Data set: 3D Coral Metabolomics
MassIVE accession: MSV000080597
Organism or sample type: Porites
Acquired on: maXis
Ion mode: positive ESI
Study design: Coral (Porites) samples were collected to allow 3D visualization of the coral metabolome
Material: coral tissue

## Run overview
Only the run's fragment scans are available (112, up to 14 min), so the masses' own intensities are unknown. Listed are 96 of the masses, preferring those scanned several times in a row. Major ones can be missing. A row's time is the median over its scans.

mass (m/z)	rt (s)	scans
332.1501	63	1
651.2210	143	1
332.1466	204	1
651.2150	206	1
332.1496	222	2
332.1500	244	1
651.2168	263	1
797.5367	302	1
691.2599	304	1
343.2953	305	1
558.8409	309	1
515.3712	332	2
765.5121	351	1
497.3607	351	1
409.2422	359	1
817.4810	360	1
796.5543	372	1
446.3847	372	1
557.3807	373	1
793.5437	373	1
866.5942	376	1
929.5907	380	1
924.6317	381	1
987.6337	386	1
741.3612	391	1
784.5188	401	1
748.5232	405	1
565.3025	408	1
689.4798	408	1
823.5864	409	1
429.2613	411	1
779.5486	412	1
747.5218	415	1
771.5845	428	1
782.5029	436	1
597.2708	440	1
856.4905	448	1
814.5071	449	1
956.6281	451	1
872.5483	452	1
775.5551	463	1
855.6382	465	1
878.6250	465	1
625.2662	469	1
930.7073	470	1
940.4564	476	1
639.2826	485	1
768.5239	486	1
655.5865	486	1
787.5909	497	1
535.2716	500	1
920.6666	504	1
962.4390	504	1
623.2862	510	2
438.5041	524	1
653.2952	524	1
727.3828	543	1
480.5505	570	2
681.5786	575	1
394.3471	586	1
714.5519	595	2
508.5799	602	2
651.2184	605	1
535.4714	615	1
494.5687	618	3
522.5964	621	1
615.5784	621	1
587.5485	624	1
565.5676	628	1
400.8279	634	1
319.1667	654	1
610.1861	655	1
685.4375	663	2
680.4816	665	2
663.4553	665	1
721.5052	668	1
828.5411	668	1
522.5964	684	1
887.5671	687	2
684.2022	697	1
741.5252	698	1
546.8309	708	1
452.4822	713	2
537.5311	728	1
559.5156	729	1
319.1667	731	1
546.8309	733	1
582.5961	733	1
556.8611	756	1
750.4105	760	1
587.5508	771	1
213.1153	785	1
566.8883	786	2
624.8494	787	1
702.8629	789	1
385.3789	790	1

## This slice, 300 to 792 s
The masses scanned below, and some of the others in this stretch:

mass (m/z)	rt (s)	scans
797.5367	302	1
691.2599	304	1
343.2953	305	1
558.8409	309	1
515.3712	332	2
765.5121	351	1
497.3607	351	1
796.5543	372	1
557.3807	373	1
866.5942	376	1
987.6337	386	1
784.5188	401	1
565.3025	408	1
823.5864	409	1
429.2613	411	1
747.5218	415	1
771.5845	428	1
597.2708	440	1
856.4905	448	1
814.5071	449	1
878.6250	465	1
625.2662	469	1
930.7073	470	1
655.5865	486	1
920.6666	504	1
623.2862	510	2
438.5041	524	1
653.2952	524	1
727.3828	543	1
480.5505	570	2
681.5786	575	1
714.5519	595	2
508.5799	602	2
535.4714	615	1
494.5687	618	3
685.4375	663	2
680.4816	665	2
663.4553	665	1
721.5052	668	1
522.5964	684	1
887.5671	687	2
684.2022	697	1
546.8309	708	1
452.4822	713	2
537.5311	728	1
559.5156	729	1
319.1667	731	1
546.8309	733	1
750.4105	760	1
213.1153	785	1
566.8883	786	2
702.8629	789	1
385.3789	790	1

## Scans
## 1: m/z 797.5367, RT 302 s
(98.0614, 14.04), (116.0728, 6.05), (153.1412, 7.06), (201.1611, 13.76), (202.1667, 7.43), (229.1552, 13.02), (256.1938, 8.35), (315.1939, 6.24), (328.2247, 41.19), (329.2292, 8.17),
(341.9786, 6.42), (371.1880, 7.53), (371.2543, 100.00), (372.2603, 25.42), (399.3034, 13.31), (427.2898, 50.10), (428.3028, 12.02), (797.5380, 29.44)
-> No annotation.

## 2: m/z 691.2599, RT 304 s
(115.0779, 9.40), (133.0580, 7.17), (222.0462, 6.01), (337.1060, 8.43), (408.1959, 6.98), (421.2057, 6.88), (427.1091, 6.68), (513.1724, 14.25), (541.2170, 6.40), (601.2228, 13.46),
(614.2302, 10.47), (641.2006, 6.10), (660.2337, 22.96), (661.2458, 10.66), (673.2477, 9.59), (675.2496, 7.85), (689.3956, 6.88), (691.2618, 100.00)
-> Losses from the precursor: H2O to 673.2477, CH2O to 661.2458.

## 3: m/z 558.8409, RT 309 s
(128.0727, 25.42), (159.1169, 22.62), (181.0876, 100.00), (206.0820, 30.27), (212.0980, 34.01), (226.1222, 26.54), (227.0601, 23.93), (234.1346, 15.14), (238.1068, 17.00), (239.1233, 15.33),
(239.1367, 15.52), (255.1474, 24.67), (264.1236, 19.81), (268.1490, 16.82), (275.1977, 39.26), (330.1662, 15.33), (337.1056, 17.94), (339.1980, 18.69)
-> Small ions: 159.1169 C12H15+.

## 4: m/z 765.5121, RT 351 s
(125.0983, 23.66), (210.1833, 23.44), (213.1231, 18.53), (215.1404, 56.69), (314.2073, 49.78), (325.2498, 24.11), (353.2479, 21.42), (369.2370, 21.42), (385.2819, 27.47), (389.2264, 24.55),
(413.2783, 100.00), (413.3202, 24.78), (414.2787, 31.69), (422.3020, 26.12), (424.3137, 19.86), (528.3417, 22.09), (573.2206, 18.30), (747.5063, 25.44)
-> Losses from the precursor: H2O to 747.5063.

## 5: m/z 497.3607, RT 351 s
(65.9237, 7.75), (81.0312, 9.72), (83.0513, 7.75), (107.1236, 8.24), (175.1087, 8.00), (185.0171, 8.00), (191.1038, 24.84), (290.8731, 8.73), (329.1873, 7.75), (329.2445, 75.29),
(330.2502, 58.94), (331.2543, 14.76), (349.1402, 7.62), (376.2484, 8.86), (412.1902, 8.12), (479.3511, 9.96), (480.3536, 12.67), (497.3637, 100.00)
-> Losses from the precursor: H2O to 479.3511.

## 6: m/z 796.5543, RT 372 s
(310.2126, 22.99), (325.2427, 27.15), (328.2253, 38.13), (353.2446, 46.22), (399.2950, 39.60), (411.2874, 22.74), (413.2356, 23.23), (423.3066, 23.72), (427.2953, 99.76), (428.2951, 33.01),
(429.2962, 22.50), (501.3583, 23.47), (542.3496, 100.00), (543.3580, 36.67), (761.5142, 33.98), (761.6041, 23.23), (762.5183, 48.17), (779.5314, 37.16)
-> Losses from the precursor: NH3 to 779.5314, H2O + NH3 to 761.5142.

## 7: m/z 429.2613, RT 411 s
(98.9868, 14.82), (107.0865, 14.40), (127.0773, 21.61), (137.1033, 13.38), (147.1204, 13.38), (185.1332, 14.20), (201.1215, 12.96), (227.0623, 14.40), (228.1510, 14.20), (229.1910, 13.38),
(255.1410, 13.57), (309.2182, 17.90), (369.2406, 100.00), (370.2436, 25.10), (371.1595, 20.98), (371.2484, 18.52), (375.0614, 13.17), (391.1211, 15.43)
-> Tentative composition C24H38NaO5+. Some main peaks are unassigned, so the spectrum may be mixed.

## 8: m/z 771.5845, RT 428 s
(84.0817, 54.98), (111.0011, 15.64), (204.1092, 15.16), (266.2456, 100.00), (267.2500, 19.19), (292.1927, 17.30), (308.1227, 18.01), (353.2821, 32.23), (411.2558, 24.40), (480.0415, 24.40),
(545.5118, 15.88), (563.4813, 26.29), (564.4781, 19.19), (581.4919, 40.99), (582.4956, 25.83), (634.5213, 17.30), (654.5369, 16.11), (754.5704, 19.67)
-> Small ions: 84.0817 C5H10N+. Often a marker: 84.0817 (lysine or pipecolate immonium); isomers are possible.

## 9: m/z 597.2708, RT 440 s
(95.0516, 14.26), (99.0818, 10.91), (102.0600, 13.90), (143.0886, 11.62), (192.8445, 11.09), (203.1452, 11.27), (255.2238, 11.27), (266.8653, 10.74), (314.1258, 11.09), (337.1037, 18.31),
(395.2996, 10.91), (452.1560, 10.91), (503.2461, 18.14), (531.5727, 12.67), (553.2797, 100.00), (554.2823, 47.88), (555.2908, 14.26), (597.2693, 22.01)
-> Tentative composition C34H37N4O6+.

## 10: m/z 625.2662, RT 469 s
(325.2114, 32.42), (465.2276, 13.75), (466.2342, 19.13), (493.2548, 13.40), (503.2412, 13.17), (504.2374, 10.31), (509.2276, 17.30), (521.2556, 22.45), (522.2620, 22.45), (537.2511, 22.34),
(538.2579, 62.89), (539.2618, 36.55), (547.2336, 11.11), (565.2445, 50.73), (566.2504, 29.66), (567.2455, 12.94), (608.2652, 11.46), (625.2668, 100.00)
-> Tentative composition C35H37N4O7+.
Annotated peaks: 504.2374 = C30H34NO6+; 509.2276 = C28H33N2O7+; 537.2511 = C32H33N4O4+ loss of C3H4O3; 547.2336 = C33H31N4O4+ loss of C2H6O3; 565.2445 = C33H33N4O5+ loss of C2H4O2; 567.2455 = C34H35N2O6+ loss of CH2N2O; 625.2668 = precursor

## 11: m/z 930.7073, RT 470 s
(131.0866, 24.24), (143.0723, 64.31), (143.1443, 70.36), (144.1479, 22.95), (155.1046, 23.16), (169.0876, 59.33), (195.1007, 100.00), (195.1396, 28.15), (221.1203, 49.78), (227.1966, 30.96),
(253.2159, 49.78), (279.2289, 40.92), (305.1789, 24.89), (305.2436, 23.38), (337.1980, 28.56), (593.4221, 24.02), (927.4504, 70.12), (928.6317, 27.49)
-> Small ions: 143.1443 C9H19O+, 131.0866 C10H11+.

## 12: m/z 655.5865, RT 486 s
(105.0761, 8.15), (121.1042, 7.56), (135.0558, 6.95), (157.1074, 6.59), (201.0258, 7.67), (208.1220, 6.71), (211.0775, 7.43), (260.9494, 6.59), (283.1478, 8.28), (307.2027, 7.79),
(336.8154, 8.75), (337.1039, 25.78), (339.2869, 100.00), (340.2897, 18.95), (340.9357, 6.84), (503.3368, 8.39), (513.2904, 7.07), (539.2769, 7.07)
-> Tentative composition C38H80NaO6+. A better scan would help confirm this.

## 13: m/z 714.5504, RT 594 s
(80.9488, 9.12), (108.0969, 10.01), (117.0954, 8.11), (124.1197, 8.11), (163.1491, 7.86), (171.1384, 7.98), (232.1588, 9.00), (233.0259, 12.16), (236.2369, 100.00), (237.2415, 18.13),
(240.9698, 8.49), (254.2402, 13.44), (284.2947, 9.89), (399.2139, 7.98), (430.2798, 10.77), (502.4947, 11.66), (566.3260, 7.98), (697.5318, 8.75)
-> A weak lead: HexCer 34:2;O3, C40H75NO9, [M+H]+.
Annotated peaks: 163.1491 = C12H19+; 171.1384 = C10H19O2+; 236.2369 = C16H30N+; 284.2947 = C18H38NO+; 430.2798 = C22H40NO7+; 502.4947 = C34H64NO+

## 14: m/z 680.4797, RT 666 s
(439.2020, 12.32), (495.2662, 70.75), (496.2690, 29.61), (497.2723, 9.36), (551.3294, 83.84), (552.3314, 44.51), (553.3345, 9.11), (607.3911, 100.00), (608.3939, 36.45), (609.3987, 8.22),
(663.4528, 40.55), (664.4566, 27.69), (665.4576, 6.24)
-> [M+NH4]+ of C42H63O4P, probably Tris(2,4-di-tert-butylphenyl)phosphate, CC(C)(C)c1ccc(OP(=O)(Oc2ccc(C(C)(C)C)cc2C(C)(C)C)Oc2ccc(C(C)(C)C)cc2C(C)(C)C)c(C(C)(C)C)c1.
Annotated peaks: 439.2020 = C26H32O4P+; 495.2662 = C30H40O4P+; 551.3294 = C34H48O4P+; 607.3911 = C38H56O4P+ loss of C4H11N; 663.4528 = C42H64O4P+ loss of NH3
Chance of each structure for C42H63O4P [M+NH4]+: Tris(2,4-di-tert-butylphenyl)phosphate, CC(C)(C)c1ccc(OP(=O)(Oc2ccc(C(C)(C)C)cc2C(C)(C)C)Oc2ccc(C(C)(C)C)cc2C(C)(C)C)c(C(C)(C)C)c1, p=0.80; something else, p=0.20

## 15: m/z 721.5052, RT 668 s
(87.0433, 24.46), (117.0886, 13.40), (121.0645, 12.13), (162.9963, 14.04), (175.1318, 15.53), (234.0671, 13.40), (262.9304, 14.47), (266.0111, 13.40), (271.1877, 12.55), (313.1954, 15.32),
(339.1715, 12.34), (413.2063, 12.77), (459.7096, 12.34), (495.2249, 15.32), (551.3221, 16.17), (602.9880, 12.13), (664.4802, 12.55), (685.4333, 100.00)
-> Tentative composition C44H70N2O4P+. Another ion of the same compound would help confirm this. Some main peaks are unassigned, so the spectrum may be mixed.

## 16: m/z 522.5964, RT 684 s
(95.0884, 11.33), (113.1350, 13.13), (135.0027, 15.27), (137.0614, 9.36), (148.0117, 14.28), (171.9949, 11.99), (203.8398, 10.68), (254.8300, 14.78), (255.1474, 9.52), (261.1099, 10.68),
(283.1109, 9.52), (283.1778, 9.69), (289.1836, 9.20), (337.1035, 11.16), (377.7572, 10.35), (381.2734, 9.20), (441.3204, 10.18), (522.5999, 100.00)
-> Tentative composition C36H76N+. Some main peaks are unassigned, so the spectrum may be mixed.

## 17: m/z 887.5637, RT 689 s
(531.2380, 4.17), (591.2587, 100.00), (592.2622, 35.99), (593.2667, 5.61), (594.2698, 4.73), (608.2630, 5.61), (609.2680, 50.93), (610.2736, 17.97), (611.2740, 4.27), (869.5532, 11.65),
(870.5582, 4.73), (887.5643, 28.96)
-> Tentative composition C55H75N4O6+. A better scan would help confirm this.
Annotated peaks: 531.2380 = C33H31N4O3+; 591.2587 = C35H35N4O5+; 609.2680 = C35H37N4O6+; 869.5532 = C55H73N4O5+ loss of H2O; 887.5643 = precursor
Chance of each structure for C55H74N4O6 [M+H]+: Bacteriochlorophyll B, CC=C1c2cc3[nH]c4c(c3C)C(=O)C(C(=O)OC)c4c3nc(cc4[nH]c(cc(n2)C1C)c(C(C)=O)c4C)C(C)C3CCC(=O)OCC=C(C)CCCC(C)CCCC(C)CCCC(C)C, p=0.15; C=Cc1c(=CO)c2cc3nc(c4c5nc(cc6[nH]c(cc1[nH]2)c(C)c6CC)=C(C)C5=C(O)C4C(=O)OC)C(CCC(=O)OCC=C(C)CCCC(C)CCCC(C)CCCC(C)C)C3C, p=0.03; something else, p=0.82

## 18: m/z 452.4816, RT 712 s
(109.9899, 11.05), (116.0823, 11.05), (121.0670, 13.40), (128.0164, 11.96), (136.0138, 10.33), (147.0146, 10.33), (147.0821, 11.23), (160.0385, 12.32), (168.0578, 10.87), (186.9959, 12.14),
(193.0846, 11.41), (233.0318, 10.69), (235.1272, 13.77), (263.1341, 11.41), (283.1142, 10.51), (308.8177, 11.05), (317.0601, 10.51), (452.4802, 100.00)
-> Tentative composition C30H62NO+. A better scan would help confirm this. Some main peaks are unassigned, so the spectrum may be mixed.

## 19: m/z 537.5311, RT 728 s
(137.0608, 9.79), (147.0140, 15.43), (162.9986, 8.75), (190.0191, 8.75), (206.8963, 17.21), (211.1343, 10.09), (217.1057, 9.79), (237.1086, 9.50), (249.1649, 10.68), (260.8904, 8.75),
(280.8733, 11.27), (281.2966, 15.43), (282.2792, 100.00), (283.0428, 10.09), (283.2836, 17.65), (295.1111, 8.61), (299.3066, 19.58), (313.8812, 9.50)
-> Tentative composition C34H69N2O2+. A better scan would help confirm this.
Annotated peaks: 137.0608 = C8H9O2+; 281.2966 = C18H37N2+; 282.2792 = C18H36NO+; 299.3066 = C18H39N2O+
Chance of each structure for C34H68N2O2 [M+H]+: N-[2-(hexadecanoylamino)ethyl]hexadecanamide, CCCCCCCCCCCCCCCC(=O)NCCNC(=O)CCCCCCCCCCCCCCC, p=0.24; 2-hexyl-N-[2-(2-hexyldecanoylamino)ethyl]decanamide, CCCCCCCCC(CCCCCC)C(=O)NCCNC(=O)C(CCCCCC)CCCCCCCC, p=0.06; something else, p=0.70

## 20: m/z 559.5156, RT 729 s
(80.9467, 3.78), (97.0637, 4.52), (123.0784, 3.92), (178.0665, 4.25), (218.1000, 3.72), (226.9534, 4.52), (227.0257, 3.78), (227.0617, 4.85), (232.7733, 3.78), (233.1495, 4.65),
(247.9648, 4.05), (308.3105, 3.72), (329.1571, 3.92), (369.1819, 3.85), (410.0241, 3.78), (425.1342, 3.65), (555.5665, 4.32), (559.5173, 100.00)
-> Tentative composition C34H68N2NaO2+. Another ion of the same compound would help confirm this.

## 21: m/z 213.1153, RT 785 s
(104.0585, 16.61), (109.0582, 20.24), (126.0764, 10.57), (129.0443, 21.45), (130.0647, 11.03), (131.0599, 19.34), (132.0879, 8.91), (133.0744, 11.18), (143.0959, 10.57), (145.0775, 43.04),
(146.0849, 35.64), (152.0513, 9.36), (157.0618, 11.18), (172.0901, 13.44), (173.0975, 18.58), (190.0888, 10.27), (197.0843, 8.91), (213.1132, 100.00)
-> Unknown.

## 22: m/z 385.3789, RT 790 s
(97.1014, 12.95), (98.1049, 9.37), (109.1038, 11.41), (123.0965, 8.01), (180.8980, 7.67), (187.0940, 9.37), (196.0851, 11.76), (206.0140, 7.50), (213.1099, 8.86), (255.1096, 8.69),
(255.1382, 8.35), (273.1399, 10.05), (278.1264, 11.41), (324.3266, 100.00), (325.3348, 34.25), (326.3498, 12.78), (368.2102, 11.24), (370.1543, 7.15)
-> Tentative composition C23H49N2O2+.
Annotated peaks: 97.1014 = C7H13+; 324.3266 = C21H42NO+ loss of C2H7NO
Chance of each structure for C23H48N2O2 [M+H]+: N,N-dimethyl-3-(octadecanoylamino)propan-1-amine oxide, CCCCCCCCCCCCCCCCCC(=O)NCCC[N+](C)(C)[O-], p=0.15; something else, p=0.85

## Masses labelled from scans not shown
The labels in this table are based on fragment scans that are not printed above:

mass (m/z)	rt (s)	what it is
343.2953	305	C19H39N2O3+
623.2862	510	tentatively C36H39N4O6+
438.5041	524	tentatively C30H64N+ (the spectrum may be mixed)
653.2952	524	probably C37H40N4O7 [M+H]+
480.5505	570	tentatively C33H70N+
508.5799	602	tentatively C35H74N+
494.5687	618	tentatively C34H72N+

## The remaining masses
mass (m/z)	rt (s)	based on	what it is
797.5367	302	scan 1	not assigned
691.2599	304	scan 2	not assigned
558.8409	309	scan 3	not assigned
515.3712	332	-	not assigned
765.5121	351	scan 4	not assigned
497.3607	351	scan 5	not assigned
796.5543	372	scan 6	not assigned
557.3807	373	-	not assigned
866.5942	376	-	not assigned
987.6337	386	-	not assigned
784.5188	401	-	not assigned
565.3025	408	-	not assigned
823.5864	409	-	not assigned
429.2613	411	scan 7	tentatively C24H38NaO5+ (the spectrum may be mixed)
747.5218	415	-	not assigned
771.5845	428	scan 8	not assigned
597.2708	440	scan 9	tentatively C34H37N4O6+
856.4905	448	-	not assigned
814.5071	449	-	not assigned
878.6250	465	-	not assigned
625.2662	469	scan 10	tentatively C35H37N4O7+
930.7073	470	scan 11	not assigned
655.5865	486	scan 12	tentatively C38H80NaO6+
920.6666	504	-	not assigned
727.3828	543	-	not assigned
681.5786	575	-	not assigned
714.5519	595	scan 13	tentatively HexCer 34:2;O3, C40H75NO9 [M+H]+
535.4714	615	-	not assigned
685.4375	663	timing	probably [M+Na]+ of the molecule that gives 680.4816 (likely Tris(2,4-di-tert-butylphenyl)phosphate), usually a lab contaminant
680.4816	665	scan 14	likely Tris(2,4-di-tert-butylphenyl)phosphate, C42H63O4P [M+NH4]+, usually a lab contaminant
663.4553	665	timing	probably [M+H]+ of the molecule that gives 680.4816 (likely Tris(2,4-di-tert-butylphenyl)phosphate), usually a lab contaminant
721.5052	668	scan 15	tentatively C44H70N2O4P+ (the spectrum may be mixed)
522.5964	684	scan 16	tentatively C36H76N+ (the spectrum may be mixed)
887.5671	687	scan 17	tentatively C55H75N4O6+
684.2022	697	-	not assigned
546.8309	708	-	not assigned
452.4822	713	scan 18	tentatively C30H62NO+ (the spectrum may be mixed)
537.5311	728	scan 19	tentatively C34H69N2O2+
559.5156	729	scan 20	tentatively C34H68N2NaO2+
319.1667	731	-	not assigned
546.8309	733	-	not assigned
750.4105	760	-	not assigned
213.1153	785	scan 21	not assigned
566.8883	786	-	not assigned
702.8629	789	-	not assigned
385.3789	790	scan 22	tentatively C23H49N2O2+

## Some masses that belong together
- At 665 s, 3 masses probably come from one molecule, likely Tris(2,4-di-tert-butylphenyl)phosphate (C42H63O4P), usually a lab contaminant: 680.4816 [M+NH4]+, 663.4553 [M+H]+ and 685.4375 [M+Na]+.